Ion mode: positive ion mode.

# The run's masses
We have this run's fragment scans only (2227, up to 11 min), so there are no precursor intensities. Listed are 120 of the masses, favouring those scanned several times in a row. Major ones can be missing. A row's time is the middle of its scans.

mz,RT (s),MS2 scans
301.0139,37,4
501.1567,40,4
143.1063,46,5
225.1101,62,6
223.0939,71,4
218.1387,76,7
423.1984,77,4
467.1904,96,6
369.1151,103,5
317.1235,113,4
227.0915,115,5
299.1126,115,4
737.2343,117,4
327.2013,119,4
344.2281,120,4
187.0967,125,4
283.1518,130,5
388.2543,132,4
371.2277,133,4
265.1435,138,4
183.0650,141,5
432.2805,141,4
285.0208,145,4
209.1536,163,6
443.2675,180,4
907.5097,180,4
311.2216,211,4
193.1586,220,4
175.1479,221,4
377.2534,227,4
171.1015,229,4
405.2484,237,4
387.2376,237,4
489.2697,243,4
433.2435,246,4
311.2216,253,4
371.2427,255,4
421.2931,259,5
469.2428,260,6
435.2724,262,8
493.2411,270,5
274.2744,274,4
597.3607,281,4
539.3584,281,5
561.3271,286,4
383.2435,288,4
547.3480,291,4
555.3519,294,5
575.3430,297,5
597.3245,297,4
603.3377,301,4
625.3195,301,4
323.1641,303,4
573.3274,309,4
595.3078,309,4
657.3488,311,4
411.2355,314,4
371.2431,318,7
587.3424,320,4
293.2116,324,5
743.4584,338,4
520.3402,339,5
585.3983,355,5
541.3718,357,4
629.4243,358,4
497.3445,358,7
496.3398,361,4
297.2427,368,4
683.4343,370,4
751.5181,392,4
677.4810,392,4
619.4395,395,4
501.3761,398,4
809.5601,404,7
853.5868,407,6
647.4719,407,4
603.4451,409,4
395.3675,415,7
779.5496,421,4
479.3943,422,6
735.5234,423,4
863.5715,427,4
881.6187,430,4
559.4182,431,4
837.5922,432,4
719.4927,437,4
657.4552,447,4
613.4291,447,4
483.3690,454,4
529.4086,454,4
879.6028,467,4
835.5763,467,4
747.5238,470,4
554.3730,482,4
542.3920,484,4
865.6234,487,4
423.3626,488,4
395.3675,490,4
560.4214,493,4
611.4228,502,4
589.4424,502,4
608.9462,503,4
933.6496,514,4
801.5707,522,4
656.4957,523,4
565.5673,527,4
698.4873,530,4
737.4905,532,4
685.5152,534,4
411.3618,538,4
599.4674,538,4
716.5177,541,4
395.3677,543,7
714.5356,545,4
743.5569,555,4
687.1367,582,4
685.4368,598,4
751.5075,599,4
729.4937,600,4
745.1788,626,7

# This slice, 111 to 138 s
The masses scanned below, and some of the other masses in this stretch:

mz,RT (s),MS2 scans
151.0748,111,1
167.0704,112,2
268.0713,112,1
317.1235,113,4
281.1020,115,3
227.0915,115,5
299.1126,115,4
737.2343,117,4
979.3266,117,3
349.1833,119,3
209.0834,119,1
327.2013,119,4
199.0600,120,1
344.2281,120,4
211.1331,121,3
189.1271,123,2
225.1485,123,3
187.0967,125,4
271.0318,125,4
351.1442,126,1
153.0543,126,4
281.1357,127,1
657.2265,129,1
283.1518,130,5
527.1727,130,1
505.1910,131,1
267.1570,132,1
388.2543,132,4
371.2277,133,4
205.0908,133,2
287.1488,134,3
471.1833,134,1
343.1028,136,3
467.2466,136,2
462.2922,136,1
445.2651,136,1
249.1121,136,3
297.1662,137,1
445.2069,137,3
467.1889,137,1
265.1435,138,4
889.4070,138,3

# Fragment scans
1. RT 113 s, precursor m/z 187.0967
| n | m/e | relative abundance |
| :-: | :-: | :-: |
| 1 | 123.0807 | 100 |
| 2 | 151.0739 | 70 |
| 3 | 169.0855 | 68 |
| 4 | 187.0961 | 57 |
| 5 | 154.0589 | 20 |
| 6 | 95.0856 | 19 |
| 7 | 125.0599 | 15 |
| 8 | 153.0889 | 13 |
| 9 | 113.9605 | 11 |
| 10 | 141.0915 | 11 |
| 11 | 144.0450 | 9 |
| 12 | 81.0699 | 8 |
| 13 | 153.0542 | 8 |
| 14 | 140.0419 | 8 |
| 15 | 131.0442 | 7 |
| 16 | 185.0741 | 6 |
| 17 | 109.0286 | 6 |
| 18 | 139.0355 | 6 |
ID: Assigned product ions: 169.0855 C9H13O3+, 123.0807 C8H11O+, 95.0856 C7H11+. C9H15O4+; most likely C9H14O4 as [M+H]+. No structure assigned. Confidence 0.80.

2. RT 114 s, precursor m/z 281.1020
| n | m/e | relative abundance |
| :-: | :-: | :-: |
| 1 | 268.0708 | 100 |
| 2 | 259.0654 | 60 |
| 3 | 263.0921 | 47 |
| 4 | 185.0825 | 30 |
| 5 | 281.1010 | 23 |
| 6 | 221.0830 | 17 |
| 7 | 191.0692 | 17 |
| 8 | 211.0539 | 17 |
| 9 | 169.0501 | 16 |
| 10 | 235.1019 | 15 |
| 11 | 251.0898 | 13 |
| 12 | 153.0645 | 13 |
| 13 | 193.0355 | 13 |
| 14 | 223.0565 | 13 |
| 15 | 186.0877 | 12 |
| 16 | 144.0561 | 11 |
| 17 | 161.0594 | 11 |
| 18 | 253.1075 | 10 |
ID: Best ion formula, uncertain: C14H17O6+.

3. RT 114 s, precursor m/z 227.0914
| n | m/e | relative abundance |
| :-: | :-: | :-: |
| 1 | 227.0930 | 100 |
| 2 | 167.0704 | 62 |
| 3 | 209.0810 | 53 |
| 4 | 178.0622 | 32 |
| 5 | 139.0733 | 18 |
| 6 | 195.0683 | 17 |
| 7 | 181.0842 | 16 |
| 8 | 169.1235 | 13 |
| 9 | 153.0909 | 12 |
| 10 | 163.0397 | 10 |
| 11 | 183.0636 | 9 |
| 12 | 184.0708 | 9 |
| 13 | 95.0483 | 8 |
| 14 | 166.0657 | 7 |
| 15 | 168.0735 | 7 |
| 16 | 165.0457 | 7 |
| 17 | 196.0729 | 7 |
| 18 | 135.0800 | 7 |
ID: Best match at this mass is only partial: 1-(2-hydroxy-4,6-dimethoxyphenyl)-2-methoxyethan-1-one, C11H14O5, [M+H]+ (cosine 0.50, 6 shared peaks). Formula candidates: C11H15O5+, score 0.96. The first would be C11H14O5 as [M+H]+. Neutral losses: H2O to 209.0810, C2H4O2 to 167.0704, C2H2O3 to 153.0909, C5H8O4 to 95.0483. Small ions: 167.0704 C9H11O3+, 153.0909 C9H13O2+, 135.0800 C9H11O+.

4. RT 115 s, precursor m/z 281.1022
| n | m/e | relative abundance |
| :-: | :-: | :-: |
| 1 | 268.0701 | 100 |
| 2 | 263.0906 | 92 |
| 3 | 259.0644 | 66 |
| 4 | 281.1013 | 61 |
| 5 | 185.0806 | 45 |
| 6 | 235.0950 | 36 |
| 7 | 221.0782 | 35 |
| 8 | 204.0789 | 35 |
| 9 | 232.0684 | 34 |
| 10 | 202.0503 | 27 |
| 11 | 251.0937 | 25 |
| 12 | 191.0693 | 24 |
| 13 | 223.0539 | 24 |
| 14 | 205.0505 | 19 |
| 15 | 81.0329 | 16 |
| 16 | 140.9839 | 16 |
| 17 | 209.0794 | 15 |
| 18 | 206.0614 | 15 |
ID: Best ion formula, uncertain: C14H17O6+.

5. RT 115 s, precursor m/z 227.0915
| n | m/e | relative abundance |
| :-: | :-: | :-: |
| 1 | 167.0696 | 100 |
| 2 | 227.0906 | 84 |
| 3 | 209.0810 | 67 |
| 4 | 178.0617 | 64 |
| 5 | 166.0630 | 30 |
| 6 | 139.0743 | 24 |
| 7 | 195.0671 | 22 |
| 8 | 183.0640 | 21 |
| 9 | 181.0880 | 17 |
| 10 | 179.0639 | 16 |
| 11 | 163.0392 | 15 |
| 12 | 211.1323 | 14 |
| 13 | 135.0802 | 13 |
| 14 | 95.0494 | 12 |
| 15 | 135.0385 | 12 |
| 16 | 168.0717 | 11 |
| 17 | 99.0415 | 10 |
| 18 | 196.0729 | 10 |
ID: C11H15O5+; most likely C11H14O5 as [M+H]+. No structure assigned. Confidence 0.80.

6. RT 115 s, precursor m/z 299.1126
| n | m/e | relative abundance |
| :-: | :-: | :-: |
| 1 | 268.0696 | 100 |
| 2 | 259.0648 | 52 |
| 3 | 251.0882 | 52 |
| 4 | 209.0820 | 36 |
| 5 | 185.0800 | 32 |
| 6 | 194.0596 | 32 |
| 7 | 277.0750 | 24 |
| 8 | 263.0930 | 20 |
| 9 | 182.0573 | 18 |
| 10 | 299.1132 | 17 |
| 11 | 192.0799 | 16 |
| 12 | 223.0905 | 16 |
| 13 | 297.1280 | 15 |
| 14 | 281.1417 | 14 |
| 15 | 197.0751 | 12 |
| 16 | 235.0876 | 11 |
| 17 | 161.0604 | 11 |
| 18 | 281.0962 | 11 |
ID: Best ion formula, uncertain: C14H19O7+. This ion alone may not settle the call. Much of the strong signal is not assigned to this ion.

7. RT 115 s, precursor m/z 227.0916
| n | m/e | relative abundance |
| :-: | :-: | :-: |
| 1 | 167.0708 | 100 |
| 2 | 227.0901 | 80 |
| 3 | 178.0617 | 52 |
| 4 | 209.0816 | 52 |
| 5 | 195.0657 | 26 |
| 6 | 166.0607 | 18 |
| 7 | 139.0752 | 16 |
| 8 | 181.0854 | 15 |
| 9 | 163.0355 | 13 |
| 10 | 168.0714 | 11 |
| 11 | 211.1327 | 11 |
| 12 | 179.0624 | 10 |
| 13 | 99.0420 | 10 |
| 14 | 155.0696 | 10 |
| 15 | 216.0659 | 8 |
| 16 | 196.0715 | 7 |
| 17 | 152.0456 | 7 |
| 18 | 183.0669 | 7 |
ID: C11H15O5+; most likely C11H14O5 as [M+H]+. No structure assigned. A better scan would help confirm this. Confidence 0.70.

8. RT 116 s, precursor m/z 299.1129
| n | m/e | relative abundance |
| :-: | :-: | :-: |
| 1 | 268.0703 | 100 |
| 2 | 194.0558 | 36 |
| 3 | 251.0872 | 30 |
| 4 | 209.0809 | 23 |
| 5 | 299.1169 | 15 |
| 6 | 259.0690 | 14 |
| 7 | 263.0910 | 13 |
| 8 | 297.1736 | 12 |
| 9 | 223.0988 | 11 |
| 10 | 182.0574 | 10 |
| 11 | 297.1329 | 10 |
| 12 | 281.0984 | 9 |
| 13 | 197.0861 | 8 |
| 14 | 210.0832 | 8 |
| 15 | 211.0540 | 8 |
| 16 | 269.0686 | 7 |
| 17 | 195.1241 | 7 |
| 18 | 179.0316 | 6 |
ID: Best ion formula, uncertain: C14H19O7+. This ion alone may not settle the call. Much of the strong signal is not assigned to this ion.

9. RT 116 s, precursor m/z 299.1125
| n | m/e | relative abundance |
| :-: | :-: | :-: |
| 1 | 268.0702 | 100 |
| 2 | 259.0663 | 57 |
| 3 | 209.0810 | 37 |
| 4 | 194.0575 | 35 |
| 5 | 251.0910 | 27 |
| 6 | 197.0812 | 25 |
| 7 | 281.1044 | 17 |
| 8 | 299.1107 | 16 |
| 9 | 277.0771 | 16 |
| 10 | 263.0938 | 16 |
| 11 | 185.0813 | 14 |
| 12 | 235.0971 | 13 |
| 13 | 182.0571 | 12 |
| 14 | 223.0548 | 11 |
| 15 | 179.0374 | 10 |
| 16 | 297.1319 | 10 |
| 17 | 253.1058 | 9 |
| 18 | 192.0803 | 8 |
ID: Composition C14H19O7+; not identified further. This ion alone may not settle the call.

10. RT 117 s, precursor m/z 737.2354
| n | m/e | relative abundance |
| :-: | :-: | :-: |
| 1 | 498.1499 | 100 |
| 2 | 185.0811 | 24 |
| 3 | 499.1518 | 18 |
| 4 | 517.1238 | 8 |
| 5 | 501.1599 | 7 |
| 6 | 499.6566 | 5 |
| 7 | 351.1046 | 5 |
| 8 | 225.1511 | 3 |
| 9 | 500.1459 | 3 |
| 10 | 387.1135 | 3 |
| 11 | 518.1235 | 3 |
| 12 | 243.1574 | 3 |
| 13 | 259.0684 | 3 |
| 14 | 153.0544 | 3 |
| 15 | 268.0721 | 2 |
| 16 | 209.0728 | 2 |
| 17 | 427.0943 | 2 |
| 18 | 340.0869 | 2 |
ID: Formula candidates: C28H41N4O19+, score 0.09.

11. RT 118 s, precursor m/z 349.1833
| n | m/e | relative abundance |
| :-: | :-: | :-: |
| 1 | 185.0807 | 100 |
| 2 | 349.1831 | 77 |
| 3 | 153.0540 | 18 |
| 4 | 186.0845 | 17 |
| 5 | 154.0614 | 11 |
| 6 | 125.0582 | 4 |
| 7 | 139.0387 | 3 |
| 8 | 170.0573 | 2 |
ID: Tentatively heptaethylene glycol, OCCOCCOCCOCCOCCOCCOCCO (C14H30O8, [M+Na]+). This ion alone may not settle the call. Confidence 0.50.

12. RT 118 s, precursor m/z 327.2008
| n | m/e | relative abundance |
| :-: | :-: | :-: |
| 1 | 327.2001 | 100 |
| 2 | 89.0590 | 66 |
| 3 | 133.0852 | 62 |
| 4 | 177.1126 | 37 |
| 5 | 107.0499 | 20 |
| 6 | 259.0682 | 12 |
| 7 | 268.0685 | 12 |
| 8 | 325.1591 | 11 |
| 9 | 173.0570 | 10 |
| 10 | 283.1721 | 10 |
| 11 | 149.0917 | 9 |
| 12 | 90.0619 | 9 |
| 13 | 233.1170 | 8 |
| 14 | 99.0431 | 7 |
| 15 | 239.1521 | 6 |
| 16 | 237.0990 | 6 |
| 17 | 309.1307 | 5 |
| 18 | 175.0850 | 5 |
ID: Appears at about the same time as scan 11, and together they fit one molecule, C14H30O8, as [M+Na]+ there and [M+H]+ here. heptaethylene glycol, OCCOCCOCCOCCOCCOCCOCCO; C14H30O8, [M+H]+. No standard was run. Confidence 1.00. Likely class: Organooxygen compounds.
Ranked candidates for C14H30O8 [M+H]+: heptaethylene glycol, OCCOCCOCCOCCOCCOCCOCCO: 100%; none of these: 0%

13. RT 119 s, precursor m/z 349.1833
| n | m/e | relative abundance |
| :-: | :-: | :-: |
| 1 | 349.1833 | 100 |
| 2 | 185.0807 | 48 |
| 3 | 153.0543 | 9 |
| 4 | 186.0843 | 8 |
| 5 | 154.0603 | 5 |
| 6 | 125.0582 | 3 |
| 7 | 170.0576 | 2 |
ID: Elutes with scan 12, and together they fit one molecule, C14H30O8, as [M+H]+ there and [M+Na]+ here. Tentatively heptaethylene glycol, OCCOCCOCCOCCOCCOCCOCCO (C14H30O8, [M+Na]+). This ion alone may not settle the call. Confidence 0.51.

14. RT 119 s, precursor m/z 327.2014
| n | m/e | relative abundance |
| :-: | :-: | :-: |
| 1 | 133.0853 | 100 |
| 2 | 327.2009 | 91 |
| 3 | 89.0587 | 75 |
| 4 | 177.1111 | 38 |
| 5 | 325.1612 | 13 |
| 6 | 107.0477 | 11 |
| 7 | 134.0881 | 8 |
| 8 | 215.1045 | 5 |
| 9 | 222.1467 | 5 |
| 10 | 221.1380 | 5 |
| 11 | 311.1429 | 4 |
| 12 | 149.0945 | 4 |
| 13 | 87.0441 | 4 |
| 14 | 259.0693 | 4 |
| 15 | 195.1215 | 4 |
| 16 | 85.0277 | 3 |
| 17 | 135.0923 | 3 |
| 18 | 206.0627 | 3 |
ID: Elutes with scan 11, and together they fit one molecule, C14H30O8, as [M+Na]+ there and [M+H]+ here. Tentatively heptaethylene glycol, OCCOCCOCCOCCOCCOCCOCCO (C14H30O8, [M+H]+). Confidence 0.54. Likely class: Organooxygen compounds. A better scan would help confirm this.
Ranked candidates for C14H30O8 [M+H]+: heptaethylene glycol, OCCOCCOCCOCCOCCOCCOCCO: 54%; CCOC(O)COCCOCCOCCOCCOCCO: 3%; none of these: 43%

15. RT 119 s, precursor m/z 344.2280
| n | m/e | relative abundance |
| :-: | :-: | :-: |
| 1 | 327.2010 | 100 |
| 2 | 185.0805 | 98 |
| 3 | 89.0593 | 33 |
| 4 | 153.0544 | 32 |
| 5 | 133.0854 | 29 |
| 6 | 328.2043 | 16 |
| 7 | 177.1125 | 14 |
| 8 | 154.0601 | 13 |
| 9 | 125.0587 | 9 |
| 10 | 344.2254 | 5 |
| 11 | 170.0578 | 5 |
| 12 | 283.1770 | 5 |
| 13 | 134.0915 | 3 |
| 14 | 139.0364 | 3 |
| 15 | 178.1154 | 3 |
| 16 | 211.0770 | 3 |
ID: Elutes with scan 12, and the two masses fit one molecule, C14H30O8, as [M+H]+ there and [M+NH4]+ here. Likely heptaethylene glycol, OCCOCCOCCOCCOCCOCCOCCO (C14H30O8, [M+NH4]+). Confidence 0.90. Likely class: Organooxygen compounds.
Ranked candidates for C14H30O8 [M+NH4]+: heptaethylene glycol, OCCOCCOCCOCCOCCOCCOCCO: 90%; none of these: 10%

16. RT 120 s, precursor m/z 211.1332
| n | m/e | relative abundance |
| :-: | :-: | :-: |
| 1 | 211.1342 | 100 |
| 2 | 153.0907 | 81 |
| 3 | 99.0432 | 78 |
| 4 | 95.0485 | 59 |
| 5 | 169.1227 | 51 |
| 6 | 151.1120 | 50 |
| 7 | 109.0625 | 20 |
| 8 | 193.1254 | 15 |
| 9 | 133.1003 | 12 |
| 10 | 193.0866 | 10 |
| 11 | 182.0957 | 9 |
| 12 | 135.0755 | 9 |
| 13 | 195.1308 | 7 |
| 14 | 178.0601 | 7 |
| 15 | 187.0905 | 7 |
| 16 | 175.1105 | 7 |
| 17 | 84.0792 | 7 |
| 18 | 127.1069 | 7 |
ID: Formula candidates: C12H19O3+, score 0.73. Neutral losses: C2H2O to 169.1227, C2H4O2 to 151.1120. Small ions: 153.0907 C9H13O2+, 133.1003 C10H13+.

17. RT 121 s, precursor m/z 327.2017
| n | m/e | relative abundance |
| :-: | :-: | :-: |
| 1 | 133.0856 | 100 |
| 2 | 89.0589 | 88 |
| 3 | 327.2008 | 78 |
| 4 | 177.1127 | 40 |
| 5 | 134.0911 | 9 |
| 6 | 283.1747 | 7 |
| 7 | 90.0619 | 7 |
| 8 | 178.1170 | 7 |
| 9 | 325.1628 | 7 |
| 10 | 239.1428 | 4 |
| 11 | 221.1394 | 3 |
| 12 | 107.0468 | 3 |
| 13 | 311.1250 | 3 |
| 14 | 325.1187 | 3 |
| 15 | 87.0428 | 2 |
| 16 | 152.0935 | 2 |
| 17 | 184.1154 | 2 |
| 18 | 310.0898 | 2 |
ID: Appears at about the same time as scan 11, and the two masses fit one molecule, C14H30O8, as [M+Na]+ there and [M+H]+ here. Tentatively heptaethylene glycol, OCCOCCOCCOCCOCCOCCOCCO (C14H30O8, [M+H]+). Confidence 0.54. Likely class: Organooxygen compounds. A better scan would help confirm this.
Ranked candidates for C14H30O8 [M+H]+: heptaethylene glycol, OCCOCCOCCOCCOCCOCCOCCO: 54%; none of these: 46%

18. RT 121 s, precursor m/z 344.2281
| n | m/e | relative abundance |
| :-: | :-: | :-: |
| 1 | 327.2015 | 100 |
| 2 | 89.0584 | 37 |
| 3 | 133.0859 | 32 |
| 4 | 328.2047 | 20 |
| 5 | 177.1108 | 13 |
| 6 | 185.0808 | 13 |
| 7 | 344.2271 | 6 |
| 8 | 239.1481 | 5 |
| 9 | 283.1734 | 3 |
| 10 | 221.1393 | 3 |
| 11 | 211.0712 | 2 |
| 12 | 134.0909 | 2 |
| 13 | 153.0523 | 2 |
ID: Elutes with scan 12, and together they fit one molecule, C14H30O8, as [M+H]+ there and [M+NH4]+ here. Tentatively heptaethylene glycol, OCCOCCOCCOCCOCCOCCOCCO (C14H30O8, [M+NH4]+). A better scan would help confirm this. Confidence 0.54.
Ranked candidates for C14H30O8 [M+NH4]+: heptaethylene glycol, OCCOCCOCCOCCOCCOCCOCCO: 54%; none of these: 46%

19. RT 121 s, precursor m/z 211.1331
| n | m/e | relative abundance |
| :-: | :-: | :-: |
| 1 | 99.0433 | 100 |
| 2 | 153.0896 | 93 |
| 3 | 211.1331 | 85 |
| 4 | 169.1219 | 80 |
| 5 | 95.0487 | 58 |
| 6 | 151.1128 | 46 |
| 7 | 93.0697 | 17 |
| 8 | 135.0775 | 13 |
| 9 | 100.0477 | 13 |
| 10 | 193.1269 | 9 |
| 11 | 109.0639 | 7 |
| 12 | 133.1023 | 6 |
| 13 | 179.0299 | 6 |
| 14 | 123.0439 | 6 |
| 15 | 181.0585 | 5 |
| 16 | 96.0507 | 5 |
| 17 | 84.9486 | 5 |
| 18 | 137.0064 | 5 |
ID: C12H19O3+; most likely C12H18O3 as [M+H]+. No structure assigned. A better scan would help confirm this. Confidence 0.88.

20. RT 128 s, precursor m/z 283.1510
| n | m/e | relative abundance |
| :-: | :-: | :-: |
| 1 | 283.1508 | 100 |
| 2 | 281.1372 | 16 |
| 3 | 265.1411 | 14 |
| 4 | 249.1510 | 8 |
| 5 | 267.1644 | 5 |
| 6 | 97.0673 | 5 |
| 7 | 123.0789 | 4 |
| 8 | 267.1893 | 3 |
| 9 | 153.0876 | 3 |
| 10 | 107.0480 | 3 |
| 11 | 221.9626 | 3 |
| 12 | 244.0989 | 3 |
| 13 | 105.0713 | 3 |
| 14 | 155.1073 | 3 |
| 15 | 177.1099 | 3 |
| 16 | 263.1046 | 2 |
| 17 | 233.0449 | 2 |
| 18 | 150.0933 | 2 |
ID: Best ion formula, uncertain: C13H24NaO5+. A better scan would help confirm this.

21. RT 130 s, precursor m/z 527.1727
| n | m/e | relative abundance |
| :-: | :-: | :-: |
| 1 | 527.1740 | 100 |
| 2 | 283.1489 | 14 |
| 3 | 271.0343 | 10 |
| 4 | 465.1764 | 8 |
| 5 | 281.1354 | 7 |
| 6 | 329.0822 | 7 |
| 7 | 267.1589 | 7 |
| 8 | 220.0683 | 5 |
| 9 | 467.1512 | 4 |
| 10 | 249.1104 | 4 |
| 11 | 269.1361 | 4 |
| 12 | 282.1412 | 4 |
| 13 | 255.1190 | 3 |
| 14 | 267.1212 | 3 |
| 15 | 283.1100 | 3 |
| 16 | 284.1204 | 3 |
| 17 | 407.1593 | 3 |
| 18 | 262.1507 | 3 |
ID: Best ion formula, uncertain: C22H32NaO13+. A better scan would help confirm this.

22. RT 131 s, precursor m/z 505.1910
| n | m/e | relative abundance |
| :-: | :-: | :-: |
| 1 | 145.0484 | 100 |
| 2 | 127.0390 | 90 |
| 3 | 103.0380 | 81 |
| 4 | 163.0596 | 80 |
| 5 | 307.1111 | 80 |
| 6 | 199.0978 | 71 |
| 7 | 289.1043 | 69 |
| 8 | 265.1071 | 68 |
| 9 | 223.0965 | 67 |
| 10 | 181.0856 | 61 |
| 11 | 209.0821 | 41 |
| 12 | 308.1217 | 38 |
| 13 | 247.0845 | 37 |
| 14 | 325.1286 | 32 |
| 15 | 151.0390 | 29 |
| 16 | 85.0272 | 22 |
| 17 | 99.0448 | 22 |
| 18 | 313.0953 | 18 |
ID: Best ion formula, uncertain: C22H33O13+. A better scan would help confirm this. Confidence 0.80.

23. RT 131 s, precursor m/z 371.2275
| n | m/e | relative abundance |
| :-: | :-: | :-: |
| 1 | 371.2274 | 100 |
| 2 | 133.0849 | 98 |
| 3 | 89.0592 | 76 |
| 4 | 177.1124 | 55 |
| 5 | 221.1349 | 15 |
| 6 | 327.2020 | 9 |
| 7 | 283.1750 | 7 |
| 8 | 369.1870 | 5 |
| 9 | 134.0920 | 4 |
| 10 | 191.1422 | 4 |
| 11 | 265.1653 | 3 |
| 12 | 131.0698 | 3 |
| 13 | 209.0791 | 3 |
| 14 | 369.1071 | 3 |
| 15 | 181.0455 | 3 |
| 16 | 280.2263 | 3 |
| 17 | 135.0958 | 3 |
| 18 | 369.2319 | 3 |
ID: Likely Octaethylene glycol, OCCOCCOCCOCCOCCOCCOCCOCCO (C16H34O9, [M+H]+). Confidence 0.83. Likely class: Organooxygen compounds.
Ranked candidates for C16H34O9 [M+H]+: Octaethylene glycol, OCCOCCOCCOCCOCCOCCOCCOCCO: 83%; none of these: 17%

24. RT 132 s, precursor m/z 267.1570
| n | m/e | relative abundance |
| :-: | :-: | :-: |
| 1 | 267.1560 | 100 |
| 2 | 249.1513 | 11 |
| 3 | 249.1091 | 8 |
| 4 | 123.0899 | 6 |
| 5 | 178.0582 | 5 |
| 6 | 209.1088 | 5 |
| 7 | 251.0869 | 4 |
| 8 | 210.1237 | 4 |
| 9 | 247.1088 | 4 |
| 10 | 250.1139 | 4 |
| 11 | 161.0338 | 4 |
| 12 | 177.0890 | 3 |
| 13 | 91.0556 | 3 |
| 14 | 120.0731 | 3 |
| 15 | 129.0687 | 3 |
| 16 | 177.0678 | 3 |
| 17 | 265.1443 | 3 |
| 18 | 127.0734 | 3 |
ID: Best ion formula, uncertain: C13H24NaO4+. A better scan would help confirm this.

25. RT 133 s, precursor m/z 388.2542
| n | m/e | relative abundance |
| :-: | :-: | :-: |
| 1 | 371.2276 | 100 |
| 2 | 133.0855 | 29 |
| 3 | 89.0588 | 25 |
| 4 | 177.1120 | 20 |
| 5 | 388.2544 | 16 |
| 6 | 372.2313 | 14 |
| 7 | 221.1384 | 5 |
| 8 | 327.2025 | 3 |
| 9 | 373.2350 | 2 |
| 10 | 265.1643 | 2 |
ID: Elutes with scan 23, and the two masses fit one molecule, C16H34O9, as [M+H]+ there and [M+NH4]+ here. Fragments: 371.2276 C16H35O9+, 133.0855 C6H13O3+, 89.0588 C4H9O2+. Octaethylene glycol, OCCOCCOCCOCCOCCOCCOCCOCCO; C16H34O9, [M+NH4]+. No standard was run. Confidence 0.91. Likely class: Organooxygen compounds.
Ranked candidates for C16H34O9 [M+NH4]+: Octaethylene glycol, OCCOCCOCCOCCOCCOCCOCCOCCO: 91%; none of these: 9%

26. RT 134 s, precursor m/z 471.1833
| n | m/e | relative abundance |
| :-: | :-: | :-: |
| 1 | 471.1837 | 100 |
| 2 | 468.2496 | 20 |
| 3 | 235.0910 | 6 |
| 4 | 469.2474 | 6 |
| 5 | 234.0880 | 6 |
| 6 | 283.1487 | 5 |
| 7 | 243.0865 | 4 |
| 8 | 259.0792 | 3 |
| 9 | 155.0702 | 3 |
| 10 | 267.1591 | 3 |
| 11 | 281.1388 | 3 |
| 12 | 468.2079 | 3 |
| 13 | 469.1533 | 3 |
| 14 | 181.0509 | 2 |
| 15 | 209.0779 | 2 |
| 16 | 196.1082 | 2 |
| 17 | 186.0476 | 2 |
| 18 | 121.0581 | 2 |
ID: Best ion formula, uncertain: C20H32NaO11+. This ion alone may not settle the call.

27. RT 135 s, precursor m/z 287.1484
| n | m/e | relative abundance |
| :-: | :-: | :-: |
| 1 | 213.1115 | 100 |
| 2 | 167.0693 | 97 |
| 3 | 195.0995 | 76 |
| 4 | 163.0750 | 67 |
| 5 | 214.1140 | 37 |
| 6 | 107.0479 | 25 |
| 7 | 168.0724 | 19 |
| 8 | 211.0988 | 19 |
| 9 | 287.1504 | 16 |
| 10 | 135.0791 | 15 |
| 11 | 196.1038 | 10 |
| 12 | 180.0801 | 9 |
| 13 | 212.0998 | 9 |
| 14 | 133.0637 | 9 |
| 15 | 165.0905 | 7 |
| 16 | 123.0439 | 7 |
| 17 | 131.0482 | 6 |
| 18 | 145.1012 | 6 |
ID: Best ion formula, uncertain: C14H23O6+. A better scan would help confirm this. Confidence 0.81.

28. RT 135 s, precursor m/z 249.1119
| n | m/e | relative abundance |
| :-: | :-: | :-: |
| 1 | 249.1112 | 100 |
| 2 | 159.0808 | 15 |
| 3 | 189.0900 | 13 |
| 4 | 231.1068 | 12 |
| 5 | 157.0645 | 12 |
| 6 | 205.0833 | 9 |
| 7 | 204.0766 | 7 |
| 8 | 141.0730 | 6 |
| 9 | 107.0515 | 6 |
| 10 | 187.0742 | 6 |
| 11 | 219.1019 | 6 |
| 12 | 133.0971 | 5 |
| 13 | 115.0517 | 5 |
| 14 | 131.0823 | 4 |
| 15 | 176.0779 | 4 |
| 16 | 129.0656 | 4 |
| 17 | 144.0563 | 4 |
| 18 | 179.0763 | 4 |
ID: Fragment formulas: 189.0900 C12H13O2+, 159.0808 C11H11O+. Composition C14H17O4+; not identified further.

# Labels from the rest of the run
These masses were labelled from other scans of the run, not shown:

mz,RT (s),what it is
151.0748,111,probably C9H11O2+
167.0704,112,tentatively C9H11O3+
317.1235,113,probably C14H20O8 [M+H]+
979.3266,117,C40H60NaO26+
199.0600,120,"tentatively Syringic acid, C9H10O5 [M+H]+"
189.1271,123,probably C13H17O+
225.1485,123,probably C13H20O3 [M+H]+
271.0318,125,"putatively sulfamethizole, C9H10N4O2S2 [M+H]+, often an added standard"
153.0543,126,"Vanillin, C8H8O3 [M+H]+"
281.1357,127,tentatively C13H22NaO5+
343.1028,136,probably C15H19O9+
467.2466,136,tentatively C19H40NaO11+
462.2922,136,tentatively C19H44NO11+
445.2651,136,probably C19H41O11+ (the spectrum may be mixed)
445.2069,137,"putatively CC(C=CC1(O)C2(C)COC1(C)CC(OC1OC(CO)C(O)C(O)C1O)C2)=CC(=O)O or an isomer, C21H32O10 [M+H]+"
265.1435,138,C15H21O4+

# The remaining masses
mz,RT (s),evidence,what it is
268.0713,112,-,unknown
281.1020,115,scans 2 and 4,tentatively C14H17O6+
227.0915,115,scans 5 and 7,probably C11H14O5 [M+H]+
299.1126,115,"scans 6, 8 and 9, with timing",probably [M+H-H2O]+ of the molecule that gives 317.1235 (C14H20O8)
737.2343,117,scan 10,unknown
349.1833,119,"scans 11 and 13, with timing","probably [M+Na]+ of the molecule that gives 327.2013 (heptaethylene glycol), usually a lab contaminant"
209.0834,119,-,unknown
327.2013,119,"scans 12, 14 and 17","heptaethylene glycol, C14H30O8 [M+H]+, usually a lab contaminant"
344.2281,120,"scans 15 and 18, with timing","probably [M+NH4]+ of the molecule that gives 327.2013 (heptaethylene glycol), usually a lab contaminant"
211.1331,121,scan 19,probably C12H18O3 [M+H]+
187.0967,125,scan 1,probably C9H14O4 [M+H]+
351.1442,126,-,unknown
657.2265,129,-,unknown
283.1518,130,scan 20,tentatively C13H24NaO5+
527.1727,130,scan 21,tentatively C22H32NaO13+
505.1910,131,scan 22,tentatively C22H33O13+
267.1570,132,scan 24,tentatively C13H24NaO4+
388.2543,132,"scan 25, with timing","probably [M+NH4]+ of the molecule that gives 371.2277 (likely Octaethylene glycol), usually a lab contaminant"
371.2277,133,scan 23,"likely Octaethylene glycol, C16H34O9 [M+H]+, usually a lab contaminant"
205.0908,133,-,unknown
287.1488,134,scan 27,tentatively C14H23O6+
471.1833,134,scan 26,tentatively C20H32NaO11+
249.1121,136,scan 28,probably C14H17O4+
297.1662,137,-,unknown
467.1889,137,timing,probably [M+Na]+ of the molecule that gives 445.2069 (C21H32O10)
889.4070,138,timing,probably [2M+H]+ of the molecule that gives 445.2069 (C21H32O10)

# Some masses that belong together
- At 113 s, 2 masses probably come from one molecule, C14H20O8: 317.1235 [M+H]+ and 299.1126 [M+H-H2O]+.
- At 119 s, 3 masses probably come from one molecule, heptaethylene glycol (C14H30O8), usually a lab contaminant: 327.2013 [M+H]+, 349.1833 [M+Na]+ and 344.2281 [M+NH4]+.
- At 133 s, 2 masses probably come from one molecule, likely Octaethylene glycol (C16H34O9), usually a lab contaminant: 371.2277 [M+H]+ and 388.2543 [M+NH4]+.
- At 137 s, 3 masses probably come from one molecule, putatively CC(C=CC1(O)C2(C)COC1(C)CC(OC1OC(CO)C(O)C(O)C1O)C2)=CC(=O)O or an isomer (C21H32O10): 445.2069 [M+H]+, 467.1889 [M+Na]+ and 889.4070 [2M+H]+.